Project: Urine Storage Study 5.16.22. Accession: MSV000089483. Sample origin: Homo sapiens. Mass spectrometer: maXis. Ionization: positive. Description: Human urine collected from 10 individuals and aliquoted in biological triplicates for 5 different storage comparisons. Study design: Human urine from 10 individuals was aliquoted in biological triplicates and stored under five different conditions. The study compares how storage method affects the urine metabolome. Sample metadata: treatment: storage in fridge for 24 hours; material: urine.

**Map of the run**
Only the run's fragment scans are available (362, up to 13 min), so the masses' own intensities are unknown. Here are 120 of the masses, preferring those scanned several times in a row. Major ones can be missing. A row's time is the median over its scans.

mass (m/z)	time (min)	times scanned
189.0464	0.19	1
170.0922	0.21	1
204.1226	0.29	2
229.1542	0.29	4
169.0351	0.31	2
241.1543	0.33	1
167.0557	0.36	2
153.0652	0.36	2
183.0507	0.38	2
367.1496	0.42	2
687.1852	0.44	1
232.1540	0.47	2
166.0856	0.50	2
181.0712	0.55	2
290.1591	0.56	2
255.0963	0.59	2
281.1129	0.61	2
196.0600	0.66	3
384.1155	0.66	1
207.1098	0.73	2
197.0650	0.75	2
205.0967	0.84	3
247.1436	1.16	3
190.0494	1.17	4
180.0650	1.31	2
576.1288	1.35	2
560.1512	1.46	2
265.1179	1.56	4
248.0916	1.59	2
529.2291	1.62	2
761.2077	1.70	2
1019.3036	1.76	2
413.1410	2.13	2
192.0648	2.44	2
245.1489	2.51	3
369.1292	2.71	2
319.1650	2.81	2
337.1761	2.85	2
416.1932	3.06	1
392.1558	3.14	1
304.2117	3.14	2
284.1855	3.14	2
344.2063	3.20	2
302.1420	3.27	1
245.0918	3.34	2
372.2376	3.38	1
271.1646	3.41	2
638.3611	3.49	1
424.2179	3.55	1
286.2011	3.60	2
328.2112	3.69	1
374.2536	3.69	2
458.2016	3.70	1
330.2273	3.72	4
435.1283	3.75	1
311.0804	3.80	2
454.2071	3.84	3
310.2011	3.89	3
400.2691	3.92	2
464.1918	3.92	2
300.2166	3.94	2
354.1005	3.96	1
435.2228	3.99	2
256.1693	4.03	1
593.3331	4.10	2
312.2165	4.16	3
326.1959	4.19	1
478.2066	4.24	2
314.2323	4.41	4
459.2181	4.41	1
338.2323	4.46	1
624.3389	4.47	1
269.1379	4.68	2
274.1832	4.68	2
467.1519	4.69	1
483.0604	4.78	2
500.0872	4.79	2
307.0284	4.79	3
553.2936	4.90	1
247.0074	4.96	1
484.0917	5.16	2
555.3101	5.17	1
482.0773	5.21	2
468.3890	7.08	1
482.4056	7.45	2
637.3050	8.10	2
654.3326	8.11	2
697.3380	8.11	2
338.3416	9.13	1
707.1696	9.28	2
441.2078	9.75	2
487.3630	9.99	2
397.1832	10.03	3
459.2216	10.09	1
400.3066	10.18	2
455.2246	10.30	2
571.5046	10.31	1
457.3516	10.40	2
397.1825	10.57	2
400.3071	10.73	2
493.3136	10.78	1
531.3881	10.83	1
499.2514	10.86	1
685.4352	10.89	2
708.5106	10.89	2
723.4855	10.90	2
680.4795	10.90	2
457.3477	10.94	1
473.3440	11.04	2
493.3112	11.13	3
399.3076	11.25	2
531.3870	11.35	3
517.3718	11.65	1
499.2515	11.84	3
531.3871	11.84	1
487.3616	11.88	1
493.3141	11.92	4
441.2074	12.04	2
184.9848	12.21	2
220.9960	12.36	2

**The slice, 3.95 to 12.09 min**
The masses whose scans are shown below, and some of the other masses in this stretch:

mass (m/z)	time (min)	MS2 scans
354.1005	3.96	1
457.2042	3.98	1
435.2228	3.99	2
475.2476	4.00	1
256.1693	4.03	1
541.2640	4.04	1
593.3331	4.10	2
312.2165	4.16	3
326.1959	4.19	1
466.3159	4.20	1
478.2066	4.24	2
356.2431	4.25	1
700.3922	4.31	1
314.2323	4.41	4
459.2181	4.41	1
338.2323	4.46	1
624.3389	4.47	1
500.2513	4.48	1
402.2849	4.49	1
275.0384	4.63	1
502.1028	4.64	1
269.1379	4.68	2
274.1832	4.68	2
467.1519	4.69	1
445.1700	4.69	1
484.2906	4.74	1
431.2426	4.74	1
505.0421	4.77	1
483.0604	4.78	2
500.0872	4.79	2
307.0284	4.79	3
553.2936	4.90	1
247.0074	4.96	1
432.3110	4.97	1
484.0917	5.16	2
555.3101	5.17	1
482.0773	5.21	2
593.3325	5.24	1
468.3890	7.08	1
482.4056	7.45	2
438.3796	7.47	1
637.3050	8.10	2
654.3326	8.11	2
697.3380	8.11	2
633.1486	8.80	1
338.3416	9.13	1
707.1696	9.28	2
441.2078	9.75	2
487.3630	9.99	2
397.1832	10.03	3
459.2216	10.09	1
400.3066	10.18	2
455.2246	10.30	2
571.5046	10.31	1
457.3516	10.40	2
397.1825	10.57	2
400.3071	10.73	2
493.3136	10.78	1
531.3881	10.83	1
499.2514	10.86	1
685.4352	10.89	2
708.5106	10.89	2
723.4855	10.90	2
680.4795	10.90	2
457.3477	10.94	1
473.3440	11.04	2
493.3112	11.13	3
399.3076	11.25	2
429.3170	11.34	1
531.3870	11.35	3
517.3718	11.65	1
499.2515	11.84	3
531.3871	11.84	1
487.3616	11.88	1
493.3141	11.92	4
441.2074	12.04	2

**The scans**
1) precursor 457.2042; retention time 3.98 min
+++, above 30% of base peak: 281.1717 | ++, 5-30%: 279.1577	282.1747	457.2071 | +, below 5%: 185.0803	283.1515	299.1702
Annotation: C20H34NaO10+; most likely C20H34O10 as [M+Na]+. No structure assigned. This ion alone may not settle the call. Confidence 0.85.
Annotated peaks:
- m/z 457.2071 precursor
- m/z 281.1717 C14H26NaO4+ loss of C6H8O6
- m/z 279.1577 C16H23O4+

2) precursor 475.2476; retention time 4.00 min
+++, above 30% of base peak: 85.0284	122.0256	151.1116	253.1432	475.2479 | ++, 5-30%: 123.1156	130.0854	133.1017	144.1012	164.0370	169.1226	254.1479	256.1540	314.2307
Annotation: C22H39N2O7S+; most likely C22H38N2O7S as [M+H]+. No structure assigned. Confidence 0.80.
Annotated peaks:
- m/z 475.2479 precursor
- m/z 314.2307 C17H32NO4+ loss of C5H7NO3S
- m/z 256.1540 C13H22NO4+
- m/z 253.1432 C14H21O4+
- m/z 169.1226 C10H17O2+
- m/z 164.0370 C5H10NO3S+
- m/z 151.1116 C10H15O+
- m/z 144.1012 C7H14NO2+
- m/z 130.0854 C6H12NO2+
- m/z 123.1156 C9H15+
- m/z 122.0256 C3H8NO2S+
- m/z 85.0284 C4H5O2+
Chance of each structure for C22H38N2O7S [M+H]+:
- CCCCCC=CC(CC(=O)OC(CC(=O)[O-])C[N+](C)(C)C)SCC(NC(C)=O)C(=O)O (in silico), p=17%
- none of these, p=83%

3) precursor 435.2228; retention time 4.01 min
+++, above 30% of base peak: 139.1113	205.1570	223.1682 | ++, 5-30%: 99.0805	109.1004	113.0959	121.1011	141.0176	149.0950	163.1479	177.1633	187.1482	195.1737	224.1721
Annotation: Appears at about the same time as scan 1, and together they fit one molecule, C20H34O10, as [M+Na]+ there and [M+H]+ here. That would make the ion C20H35O10+.
Annotated peaks:
- m/z 223.1682 C14H23O2+
- m/z 205.1570 C14H21O+
- m/z 195.1737 C13H23O+
- m/z 187.1482 C14H19+
- m/z 177.1633 C13H21+
- m/z 163.1479 C12H19+
- m/z 149.0950 C10H13O+
- m/z 141.0176 C6H5O4+
- m/z 139.1113 C9H15O+
- m/z 121.1011 C9H13+
- m/z 113.0959 C7H13O+
- m/z 109.1004 C8H13+
- m/z 99.0805 C6H11O+

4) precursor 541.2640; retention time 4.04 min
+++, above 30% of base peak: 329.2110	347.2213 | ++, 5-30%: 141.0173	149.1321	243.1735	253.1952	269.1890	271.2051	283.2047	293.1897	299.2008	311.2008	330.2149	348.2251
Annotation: Tentatively CC12CCC(OC3OC(C(=O)O)C(O)C(O)C3O)CC1CCC1C2C(=O)CC2(C)C1CCC2(O)C(=O)CO or a related isomer (C27H40O11, [M+H]+). Confidence 0.52. Class: Steroids and steroid derivatives.
Annotated peaks:
- m/z 347.2213 C21H31O4+ loss of C6H10O7
- m/z 329.2110 C21H29O3+
- m/z 311.2008 C21H27O2+
- m/z 299.2008 C20H27O2+
- m/z 293.1897 C21H25O+
- m/z 283.2047 C20H27O+
- m/z 271.2051 C19H27O+
- m/z 269.1890 C19H25O+
- m/z 253.1952 C19H25+
- m/z 243.1735 C17H23O+
- m/z 149.1321 C11H17+
- m/z 141.0173 C6H5O4+
Chance of each structure for C27H40O11 [M+H]+:
- CC12CCC(OC3OC(C(=O)O)C(O)C(O)C3O)CC1CCC1C2C(=O)CC2(C)C1CCC2(O)C(=O)CO, p=33%
- CC12CCC(O)CC1CCC1C2C(=O)CC2(C)C1CCC2(O)C(=O)COC1OC(C(=O)O)C(O)C(O)C1O, p=23%
- none of these, p=44%

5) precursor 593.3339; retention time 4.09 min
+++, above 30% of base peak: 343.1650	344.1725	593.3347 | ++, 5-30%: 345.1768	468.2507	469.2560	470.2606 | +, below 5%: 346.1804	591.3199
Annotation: C33H45N4O6+; most likely C33H44N4O6 as [M+H]+. No structure assigned. Confidence 0.73. Class: Tetrapyrroles and derivatives.
Annotated peaks:
- m/z 593.3347 precursor
- m/z 469.2560 C28H37O6+ loss of C5H8N4
- m/z 468.2507 C31H34NO3+
- m/z 344.1725 C22H22N3O+
- m/z 343.1650 C19H23N2O4+
Chance of each structure for C33H44N4O6 [M+H]+:
- CCC1=C(C)C(Cc2[nH]c(C=C3N=C(CC4NC(=O)C(C)C4CC)C(C)=C3CCC(=O)O)c(CCC(=O)O)c2C)NC1=O (in silico), p=16%
- none of these, p=84%

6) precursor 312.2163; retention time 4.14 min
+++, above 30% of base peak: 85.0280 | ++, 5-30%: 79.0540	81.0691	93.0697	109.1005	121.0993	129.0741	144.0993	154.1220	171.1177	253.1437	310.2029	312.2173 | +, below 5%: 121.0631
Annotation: Composition C17H30NO4+; not identified further. Confidence 1.00. Class: Fatty Acyls.
Annotated peaks:
- m/z 312.2173 precursor
- m/z 253.1437 C14H21O4+ loss of C3H9N
- m/z 154.1220 C9H16NO+ loss of C8H14O3
- m/z 109.1005 C8H13+
- m/z 93.0697 C7H9+
- m/z 85.0280 C4H5O2+
- m/z 81.0691 C6H9+
- m/z 79.0540 C6H7+

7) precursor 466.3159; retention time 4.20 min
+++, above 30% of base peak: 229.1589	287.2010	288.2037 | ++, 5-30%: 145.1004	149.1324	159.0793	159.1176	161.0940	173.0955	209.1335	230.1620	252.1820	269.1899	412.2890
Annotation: Ion formula probably C26H44NO6+.

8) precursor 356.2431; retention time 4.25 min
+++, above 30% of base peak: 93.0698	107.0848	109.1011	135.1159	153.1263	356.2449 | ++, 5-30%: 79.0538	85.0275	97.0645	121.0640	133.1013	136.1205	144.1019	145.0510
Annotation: Tentative formulas, best first: C19H34NO5+ 0.77. Assuming C19H34NO5+: fragments: 153.1263 C10H17O+, 144.1019 C7H14NO2+, 135.1159 C10H15+, 133.1013 C10H13+, 121.0640 C8H9O+, 109.1011 C8H13+, 107.0848 C8H11+, 97.0645 C6H9O+, 93.0698 C7H9+, 85.0275 C4H5O2+, 79.0538 C6H7+.

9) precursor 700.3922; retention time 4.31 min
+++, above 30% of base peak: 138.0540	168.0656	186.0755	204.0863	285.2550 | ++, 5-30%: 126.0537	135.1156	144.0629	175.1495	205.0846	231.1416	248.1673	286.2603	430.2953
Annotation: C35H58NO13+; most likely C35H57NO13 as [M+H]+. No structure assigned. Confidence 0.90. Class: Steroids and steroid derivatives.
Annotated peaks:
- m/z 430.2953 C26H40NO4+
- m/z 285.2550 C21H33+
- m/z 205.0846 C12H13O3+
- m/z 204.0863 C8H14NO5+
- m/z 186.0755 C8H12NO4+
- m/z 168.0656 C8H10NO3+
- m/z 138.0540 C7H8NO2+
- m/z 135.1156 C10H15+
- m/z 126.0537 C6H8NO2+

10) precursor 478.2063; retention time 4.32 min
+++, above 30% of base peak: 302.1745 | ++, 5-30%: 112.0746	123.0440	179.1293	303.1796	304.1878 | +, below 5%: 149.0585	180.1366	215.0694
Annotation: Ion formula probably C24H32NO9+. Confidence 0.79.
Annotated peaks:
- m/z 304.1878 C18H26NO3+ loss of C6H6O6
- m/z 302.1745 C18H24NO3+ loss of C6H8O6
- m/z 215.0694 C13H11O3+
- m/z 123.0440 C7H7O2+
- m/z 112.0746 C6H10NO+

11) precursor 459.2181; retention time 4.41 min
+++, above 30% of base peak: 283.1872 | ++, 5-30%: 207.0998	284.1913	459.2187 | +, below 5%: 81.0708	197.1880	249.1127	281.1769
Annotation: C20H36NaO10+; most likely C20H36O10 as [M+Na]+. No structure assigned. Confidence 0.82. Class: Fatty Acyls.
Annotated peaks:
- m/z 459.2187 precursor
- m/z 283.1872 C14H28NaO4+ loss of C6H8O6
- m/z 207.0998 C12H15O3+

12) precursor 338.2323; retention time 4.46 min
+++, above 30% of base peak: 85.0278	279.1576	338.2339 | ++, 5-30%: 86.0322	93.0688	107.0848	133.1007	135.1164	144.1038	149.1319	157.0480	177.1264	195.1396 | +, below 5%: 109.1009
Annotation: Composition C19H32NO4+; not identified further. Confidence 1.00. Class: Fatty Acyls.
Annotated peaks:
- m/z 338.2339 precursor
- m/z 279.1576 C16H23O4+ loss of C3H9N
- m/z 177.1264 C12H17O+ loss of C7H15NO3
- m/z 157.0480 C7H9O4+ loss of C12H23N
- m/z 149.1319 C11H17+ loss of C8H15NO4
- m/z 135.1164 C10H15+
- m/z 133.1007 C10H13+
- m/z 109.1009 C8H13+
- m/z 107.0848 C8H11+
- m/z 93.0688 C7H9+
- m/z 85.0278 C4H5O2+

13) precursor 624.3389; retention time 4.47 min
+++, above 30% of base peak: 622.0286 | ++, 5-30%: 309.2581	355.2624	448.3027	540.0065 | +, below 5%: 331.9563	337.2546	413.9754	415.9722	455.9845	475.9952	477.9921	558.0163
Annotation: Ion formula probably C32H50NO11+. A better scan would help confirm this. Much of the strong signal is not assigned to this ion.

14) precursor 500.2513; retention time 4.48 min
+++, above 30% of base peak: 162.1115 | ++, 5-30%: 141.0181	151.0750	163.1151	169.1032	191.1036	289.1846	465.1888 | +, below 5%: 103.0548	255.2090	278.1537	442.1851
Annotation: Ion formula probably C24H38NO10+. A better scan would help confirm this. Confidence 0.81.
Annotated peaks:
- m/z 255.2090 C19H27+
- m/z 162.1115 C7H16NO3+
- m/z 151.0750 C9H11O2+
- m/z 141.0181 C6H5O4+

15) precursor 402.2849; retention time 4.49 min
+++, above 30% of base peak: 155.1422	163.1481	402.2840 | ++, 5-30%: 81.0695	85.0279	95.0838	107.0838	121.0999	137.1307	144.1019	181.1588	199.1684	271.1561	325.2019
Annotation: C21H40NO6+; most likely C21H39NO6 as [M+H]+. No structure assigned. Confidence 0.88.
Annotated peaks:
- m/z 402.2840 precursor
- m/z 199.1684 C12H23O2+
- m/z 181.1588 C12H21O+
- m/z 163.1481 C12H19+
- m/z 155.1422 C10H19O+
- m/z 144.1019 C7H14NO2+
- m/z 121.0999 C9H13+
- m/z 85.0279 C4H5O2+
- m/z 81.0695 C6H9+

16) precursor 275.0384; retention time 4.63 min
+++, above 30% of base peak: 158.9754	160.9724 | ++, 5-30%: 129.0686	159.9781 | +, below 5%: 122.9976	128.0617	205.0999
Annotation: Ion formula probably C16H13Cl2+. Confidence 0.65.
Annotated peaks:
- m/z 158.9754 C7H5Cl2+ loss of C9H8
- m/z 129.0686 C10H9+ loss of C6H4Cl2

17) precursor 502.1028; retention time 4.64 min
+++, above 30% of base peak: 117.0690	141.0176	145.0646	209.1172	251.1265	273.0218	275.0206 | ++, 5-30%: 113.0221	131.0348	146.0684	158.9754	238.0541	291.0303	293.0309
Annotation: Composition C22H26Cl2NO8+; not identified further. Confidence 0.92.
Annotated peaks:
- m/z 273.0218 C16H11Cl2+
- m/z 251.1265 C14H19O4+
- m/z 238.0541 C7H12NO8+
- m/z 209.1172 C12H17O3+
- m/z 158.9754 C7H5Cl2+
- m/z 145.0646 C10H9O+
- m/z 141.0176 C6H5O4+
- m/z 117.0690 C9H9+
- m/z 113.0221 C5H5O3+

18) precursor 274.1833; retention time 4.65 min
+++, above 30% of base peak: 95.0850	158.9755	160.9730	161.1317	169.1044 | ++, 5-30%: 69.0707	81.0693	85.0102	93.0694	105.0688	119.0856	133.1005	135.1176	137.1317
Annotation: Ion formula probably C14H28NO2S+. A better scan would help confirm this. Confidence 0.75.
Annotated peaks:
- m/z 169.1044 C10H17S+ loss of C4H11NO2
- m/z 161.1317 C12H17+
- m/z 137.1317 C10H17+ loss of C4H11NO2S
- m/z 133.1005 C10H13+
- m/z 119.0856 C9H11+
- m/z 105.0688 C8H9+
- m/z 95.0850 C7H11+ loss of C7H17NO2S
- m/z 93.0694 C7H9+
- m/z 85.0102 C4H5S+ loss of C10H23NO2
- m/z 81.0693 C6H9+ loss of C8H19NO2S

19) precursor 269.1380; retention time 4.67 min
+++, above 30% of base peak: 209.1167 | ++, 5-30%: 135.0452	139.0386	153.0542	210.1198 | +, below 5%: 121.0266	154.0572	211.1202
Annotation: Tentatively CCCCCc1oc(CCC(=O)O)c(C(=O)O)c1C (C14H20O5, [M+H]+). Confidence 0.53.
Annotated peaks:
- m/z 209.1167 C12H17O3+ loss of C2H4O2
- m/z 153.0542 C8H9O3+ loss of C6H12O2
- m/z 139.0386 C7H7O3+ loss of C7H14O2
Chance of each structure for C14H20O5 [M+H]+:
- CCCCCc1oc(CCC(=O)O)c(C(=O)O)c1C, p=53%
- none of these, p=47%

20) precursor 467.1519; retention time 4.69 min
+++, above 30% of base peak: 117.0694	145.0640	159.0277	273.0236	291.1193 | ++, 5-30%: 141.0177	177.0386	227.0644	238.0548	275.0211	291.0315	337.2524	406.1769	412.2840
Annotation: C20H28NaO11+; most likely C20H28O11 as [M+Na]+. No structure assigned. A better scan would help confirm this. Confidence 0.83.
Annotated peaks:
- m/z 291.1193 C14H20NaO5+ loss of C6H8O6
- m/z 291.0315 C8H12NaO10+ loss of C12H16O
- m/z 273.0236 C10H9O9+ loss of C10H19NaO2
- m/z 177.0386 C6H9O6+
- m/z 159.0277 C6H7O5+
- m/z 145.0640 C10H9O+
- m/z 141.0177 C6H5O4+
- m/z 117.0694 C9H9+

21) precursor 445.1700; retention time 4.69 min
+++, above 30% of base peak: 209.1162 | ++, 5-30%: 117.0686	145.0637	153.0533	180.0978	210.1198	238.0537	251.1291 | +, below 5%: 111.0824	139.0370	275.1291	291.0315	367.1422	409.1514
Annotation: Elutes with scan 20, and the two masses fit one molecule, C20H28O11, as [M+Na]+ there and [M+H]+ here. That would make the ion C20H29O11+.
Annotated peaks:
- m/z 209.1162 C12H17O3+
- m/z 153.0533 C8H9O3+
- m/z 145.0637 C10H9O+
- m/z 117.0686 C9H9+

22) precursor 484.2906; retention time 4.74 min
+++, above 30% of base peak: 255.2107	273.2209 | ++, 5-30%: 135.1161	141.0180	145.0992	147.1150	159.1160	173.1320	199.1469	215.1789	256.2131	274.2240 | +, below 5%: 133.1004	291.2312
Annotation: [M+NH4]+ of C25H38O8; probably Androsterone glucuronide, CC12CCC3C(CCC4CC(OC5OC(C(=O)O)C(O)C(O)C5O)CCC43C)C1CCC2=O or a near isomer. Confidence 0.75. Class: Steroids and steroid derivatives.
Annotated peaks:
- m/z 291.2312 C19H31O2+ loss of C6H11NO6
- m/z 273.2209 C19H29O+
- m/z 255.2107 C19H27+
- m/z 215.1789 C16H23+
- m/z 199.1469 C15H19+
- m/z 173.1320 C13H17+
- m/z 159.1160 C12H15+
- m/z 141.0180 C6H5O4+
- m/z 135.1161 C10H15+
- m/z 133.1004 C10H13+

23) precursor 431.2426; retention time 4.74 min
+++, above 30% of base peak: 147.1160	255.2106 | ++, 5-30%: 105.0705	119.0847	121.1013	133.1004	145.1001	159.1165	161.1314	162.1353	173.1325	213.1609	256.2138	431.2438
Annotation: Comes out with scan 22, and the two masses fit one molecule, C25H38O8, as [M+NH4]+ there and [M+H-2H2O]+ here. [M+H-2H2O]+ of C25H38O8; probably Androsterone glucuronide, CC12CCC3C(CCC4CC(OC5OC(C(=O)O)C(O)C(O)C5O)CCC43C)C1CCC2=O or a near isomer. Confidence 0.82. Class: Steroids and steroid derivatives.
Annotated peaks:
- m/z 431.2438 precursor
- m/z 255.2106 C19H27+ loss of C6H8O6
- m/z 173.1325 C13H17+
- m/z 161.1314 C12H17+
- m/z 159.1165 C12H15+
- m/z 147.1160 C11H15+
- m/z 145.1001 C11H13+
- m/z 133.1004 C10H13+
- m/z 121.1013 C9H13+
- m/z 119.0847 C9H11+

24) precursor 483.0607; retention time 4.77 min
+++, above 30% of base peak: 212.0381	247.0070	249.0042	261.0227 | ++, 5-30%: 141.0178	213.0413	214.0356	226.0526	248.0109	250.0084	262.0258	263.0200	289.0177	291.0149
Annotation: Ion formula probably C22H21Cl2O8+. This ion alone may not settle the call. Confidence 0.89.
Annotated peaks:
- m/z 289.0177 C16H11Cl2O+ loss of C6H10O7
- m/z 261.0227 C15H11Cl2+
- m/z 247.0070 C14H9Cl2+
- m/z 226.0526 C15H11Cl+•
- m/z 212.0381 C14H9Cl+•
- m/z 141.0178 C6H5O4+

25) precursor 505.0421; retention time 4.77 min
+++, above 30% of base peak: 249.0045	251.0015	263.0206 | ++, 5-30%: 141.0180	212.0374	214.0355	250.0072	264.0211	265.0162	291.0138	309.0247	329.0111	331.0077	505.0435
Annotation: C22H20Cl2NaO8+; most likely C22H20Cl2O8 as [M+Na]+. No structure assigned. This ion alone may not settle the call. Confidence 0.80.
Annotated peaks:
- m/z 505.0435 precursor
- m/z 265.0162 C14H11Cl2O+
- m/z 251.0015 C13H9Cl2O+
- m/z 249.0045 C8H12Cl2NaO3+
- m/z 212.0374 C14H9Cl+•
- m/z 141.0180 C6H5O4+

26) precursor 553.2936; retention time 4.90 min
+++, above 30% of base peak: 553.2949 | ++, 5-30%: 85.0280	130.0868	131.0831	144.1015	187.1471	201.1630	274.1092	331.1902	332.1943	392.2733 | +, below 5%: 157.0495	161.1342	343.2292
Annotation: Low-mass fragments fit 144.1015 C7H14NO2+, 85.0280 C4H5O2+.

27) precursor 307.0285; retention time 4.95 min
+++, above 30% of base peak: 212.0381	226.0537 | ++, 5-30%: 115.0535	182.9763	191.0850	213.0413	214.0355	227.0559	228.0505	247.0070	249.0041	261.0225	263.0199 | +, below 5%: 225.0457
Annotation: C16H13Cl2O2+; most likely C16H12Cl2O2 as [M+H]+. No structure assigned. Confidence 0.88.
Annotated peaks:
- m/z 261.0225 C15H11Cl2+ loss of CH2O2
- m/z 247.0070 C14H9Cl2+ loss of C2H4O2
- m/z 226.0537 C15H11Cl+•
- m/z 225.0457 C15H10Cl+ loss of CH3ClO2
- m/z 212.0381 C14H9Cl+•
- m/z 191.0850 C15H11+ loss of CH2Cl2O2
- m/z 182.9763 C9H5Cl2+ loss of C7H8O2
- m/z 115.0535 C9H7+ loss of C7H6Cl2O2

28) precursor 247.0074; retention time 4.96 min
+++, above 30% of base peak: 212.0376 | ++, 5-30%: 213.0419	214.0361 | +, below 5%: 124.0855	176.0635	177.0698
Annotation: Ion formula probably C14H9Cl2+. Confidence 0.58.
Annotated peaks:
- m/z 212.0376 C14H9Cl+•

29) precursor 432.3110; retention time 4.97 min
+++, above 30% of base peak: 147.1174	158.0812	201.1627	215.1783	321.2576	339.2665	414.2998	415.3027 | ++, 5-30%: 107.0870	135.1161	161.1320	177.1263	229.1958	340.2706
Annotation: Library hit: glycodeoxycholic acid; C26H43NO5; [M+H-H2O]+; CC(CCC(=O)NCC(=O)O)C1CCC2C3CCC4CC(O)CCC4(C)C3CC(O)C12C. (Steroids and steroid derivatives).
Annotated peaks:
- m/z 414.2998 C26H40NO3+ loss of H2O
- m/z 339.2665 C24H35O+ loss of C2H7NO3
- m/z 321.2576 C24H33+
- m/z 215.1783 C16H23+
- m/z 201.1627 C15H21+
- m/z 177.1263 C12H17O+
- m/z 161.1320 C12H17+
- m/z 158.0812 C7H12NO3+
- m/z 135.1161 C10H15+

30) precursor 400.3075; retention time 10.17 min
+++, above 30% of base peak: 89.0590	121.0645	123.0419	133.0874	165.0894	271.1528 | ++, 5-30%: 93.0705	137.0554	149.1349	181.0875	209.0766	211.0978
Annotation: Composition C22H42NO5+; not identified further. Confidence 0.99.
Annotated peaks:
- m/z 271.1528 C14H23O5+ loss of C8H19N
- m/z 165.0894 C10H13O2+
- m/z 121.0645 C8H9O+

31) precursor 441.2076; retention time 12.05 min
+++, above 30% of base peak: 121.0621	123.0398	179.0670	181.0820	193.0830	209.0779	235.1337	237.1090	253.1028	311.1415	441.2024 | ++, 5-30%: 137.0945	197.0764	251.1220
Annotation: Ion formula probably C20H34NaO9+. Confidence 0.65.
Annotated peaks:
- m/z 441.2024 precursor
- m/z 253.1028 C11H18NaO5+ loss of C9H16O4
- m/z 237.1090 C11H18NaO4+
- m/z 209.0779 C9H14NaO4+
- m/z 197.0764 C8H14NaO4+
- m/z 193.0830 C9H14NaO3+
- m/z 181.0820 C8H14NaO3+
- m/z 179.0670 C8H12NaO3+
- m/z 137.0945 C9H13O+
- m/z 121.0621 C6H10NaO+

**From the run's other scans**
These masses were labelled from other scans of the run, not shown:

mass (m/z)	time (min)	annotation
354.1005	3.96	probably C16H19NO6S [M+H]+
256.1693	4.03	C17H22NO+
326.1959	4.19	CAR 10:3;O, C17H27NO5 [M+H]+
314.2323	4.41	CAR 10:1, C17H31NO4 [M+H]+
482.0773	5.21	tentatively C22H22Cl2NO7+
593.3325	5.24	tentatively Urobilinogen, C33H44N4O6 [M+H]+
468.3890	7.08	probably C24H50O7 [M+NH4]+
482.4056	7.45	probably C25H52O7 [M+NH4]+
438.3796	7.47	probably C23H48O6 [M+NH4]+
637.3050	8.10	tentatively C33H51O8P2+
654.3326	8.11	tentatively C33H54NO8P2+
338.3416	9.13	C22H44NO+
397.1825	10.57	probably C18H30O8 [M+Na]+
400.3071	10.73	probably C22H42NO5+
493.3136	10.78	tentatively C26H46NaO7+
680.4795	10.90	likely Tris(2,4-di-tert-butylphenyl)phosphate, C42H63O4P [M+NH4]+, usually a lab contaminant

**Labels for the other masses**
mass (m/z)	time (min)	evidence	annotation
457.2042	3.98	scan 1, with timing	probably [M+Na]+ of the molecule that gives 435.2228 (C20H34O10)
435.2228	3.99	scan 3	probably C20H34O10 [M+H]+
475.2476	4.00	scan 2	probably C22H38N2O7S [M+H]+
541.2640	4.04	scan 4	tentatively CC12CCC(OC3OC(C(=O)O)C(O)C(O)C3O)CC1CCC1C2C(=O)CC2(C)C1CCC2(O)C(=O)CO or an isomer, C27H40O11 [M+H]+
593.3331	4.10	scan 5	probably C33H44N4O6 [M+H]+
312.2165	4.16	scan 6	C17H30NO4+
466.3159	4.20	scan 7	tentatively C26H44NO6+
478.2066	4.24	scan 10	tentatively C24H32NO9+
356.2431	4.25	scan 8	unknown
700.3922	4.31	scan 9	probably C35H57NO13 [M+H]+
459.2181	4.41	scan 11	probably C20H36O10 [M+Na]+
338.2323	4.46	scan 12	C19H32NO4+
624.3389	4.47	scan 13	tentatively C32H50NO11+ (the spectrum may be mixed)
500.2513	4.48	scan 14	tentatively C24H38NO10+
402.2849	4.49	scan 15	probably C21H39NO6 [M+H]+
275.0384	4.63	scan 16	tentatively C16H13Cl2+
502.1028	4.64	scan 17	C22H26Cl2NO8+
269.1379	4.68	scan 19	tentatively CCCCCc1oc(CCC(=O)O)c(C(=O)O)c1C, C14H20O5 [M+H]+
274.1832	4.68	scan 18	tentatively C14H28NO2S+
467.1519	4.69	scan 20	probably C20H28O11 [M+Na]+
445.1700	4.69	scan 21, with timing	probably [M+H]+ of the molecule that gives 467.1519 (C20H28O11)
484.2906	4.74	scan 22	likely Androsterone glucuronide or an isomer, C25H38O8 [M+NH4]+
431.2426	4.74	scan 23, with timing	probably [M+H-2H2O]+ of the molecule that gives 484.2906 (likely Androsterone glucuronide or an isomer)
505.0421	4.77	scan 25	probably C22H20Cl2O8 [M+Na]+
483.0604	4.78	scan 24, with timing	probably [M+H]+ of the molecule that gives 505.0421 (C22H20Cl2O8)
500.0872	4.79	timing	probably [M+NH4]+ of the molecule that gives 505.0421 (C22H20Cl2O8)
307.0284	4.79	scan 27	probably C16H12Cl2O2 [M+H]+
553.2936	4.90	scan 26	unknown
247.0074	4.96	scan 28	tentatively C14H9Cl2+
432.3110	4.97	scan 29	putatively glycodeoxycholic acid, C26H43NO5 [M+H-H2O]+
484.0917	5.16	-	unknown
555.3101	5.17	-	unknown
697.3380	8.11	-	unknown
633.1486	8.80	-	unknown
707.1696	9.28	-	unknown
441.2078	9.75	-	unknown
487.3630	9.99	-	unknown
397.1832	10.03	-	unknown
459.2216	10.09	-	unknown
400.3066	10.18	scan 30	C22H42NO5+
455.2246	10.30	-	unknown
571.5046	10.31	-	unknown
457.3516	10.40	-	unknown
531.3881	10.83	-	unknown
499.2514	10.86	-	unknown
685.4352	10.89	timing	probably [M+Na]+ of the molecule that gives 680.4795 (likely Tris(2,4-di-tert-butylphenyl)phosphate), usually a lab contaminant
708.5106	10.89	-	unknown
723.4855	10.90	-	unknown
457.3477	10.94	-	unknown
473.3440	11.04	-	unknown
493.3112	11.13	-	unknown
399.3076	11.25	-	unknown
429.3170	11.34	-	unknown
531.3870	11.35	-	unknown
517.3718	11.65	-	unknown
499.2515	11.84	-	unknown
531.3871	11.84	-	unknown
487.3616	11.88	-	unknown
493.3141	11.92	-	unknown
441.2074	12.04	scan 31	tentatively C20H34NaO9+

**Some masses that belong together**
- At 3.99 min, 2 masses probably come from one molecule, C20H34O10: 435.2228 [M+H]+ and 457.2042 [M+Na]+.
- At 4.69 min, 2 masses probably come from one molecule, C20H28O11: 467.1519 [M+Na]+ and 445.1700 [M+H]+.
- At 4.74 min, 2 masses probably come from one molecule, likely Androsterone glucuronide or an isomer (C25H38O8): 484.2906 [M+NH4]+ and 431.2426 [M+H-2H2O]+.
- At 4.77 min, 3 masses probably come from one molecule, C22H20Cl2O8: 505.0421 [M+Na]+, 483.0604 [M+H]+ and 500.0872 [M+NH4]+.
- At 10.90 min, 2 masses probably come from one molecule, likely Tris(2,4-di-tert-butylphenyl)phosphate (C42H63O4P), usually a lab contaminant: 680.4795 [M+NH4]+ and 685.4352 [M+Na]+.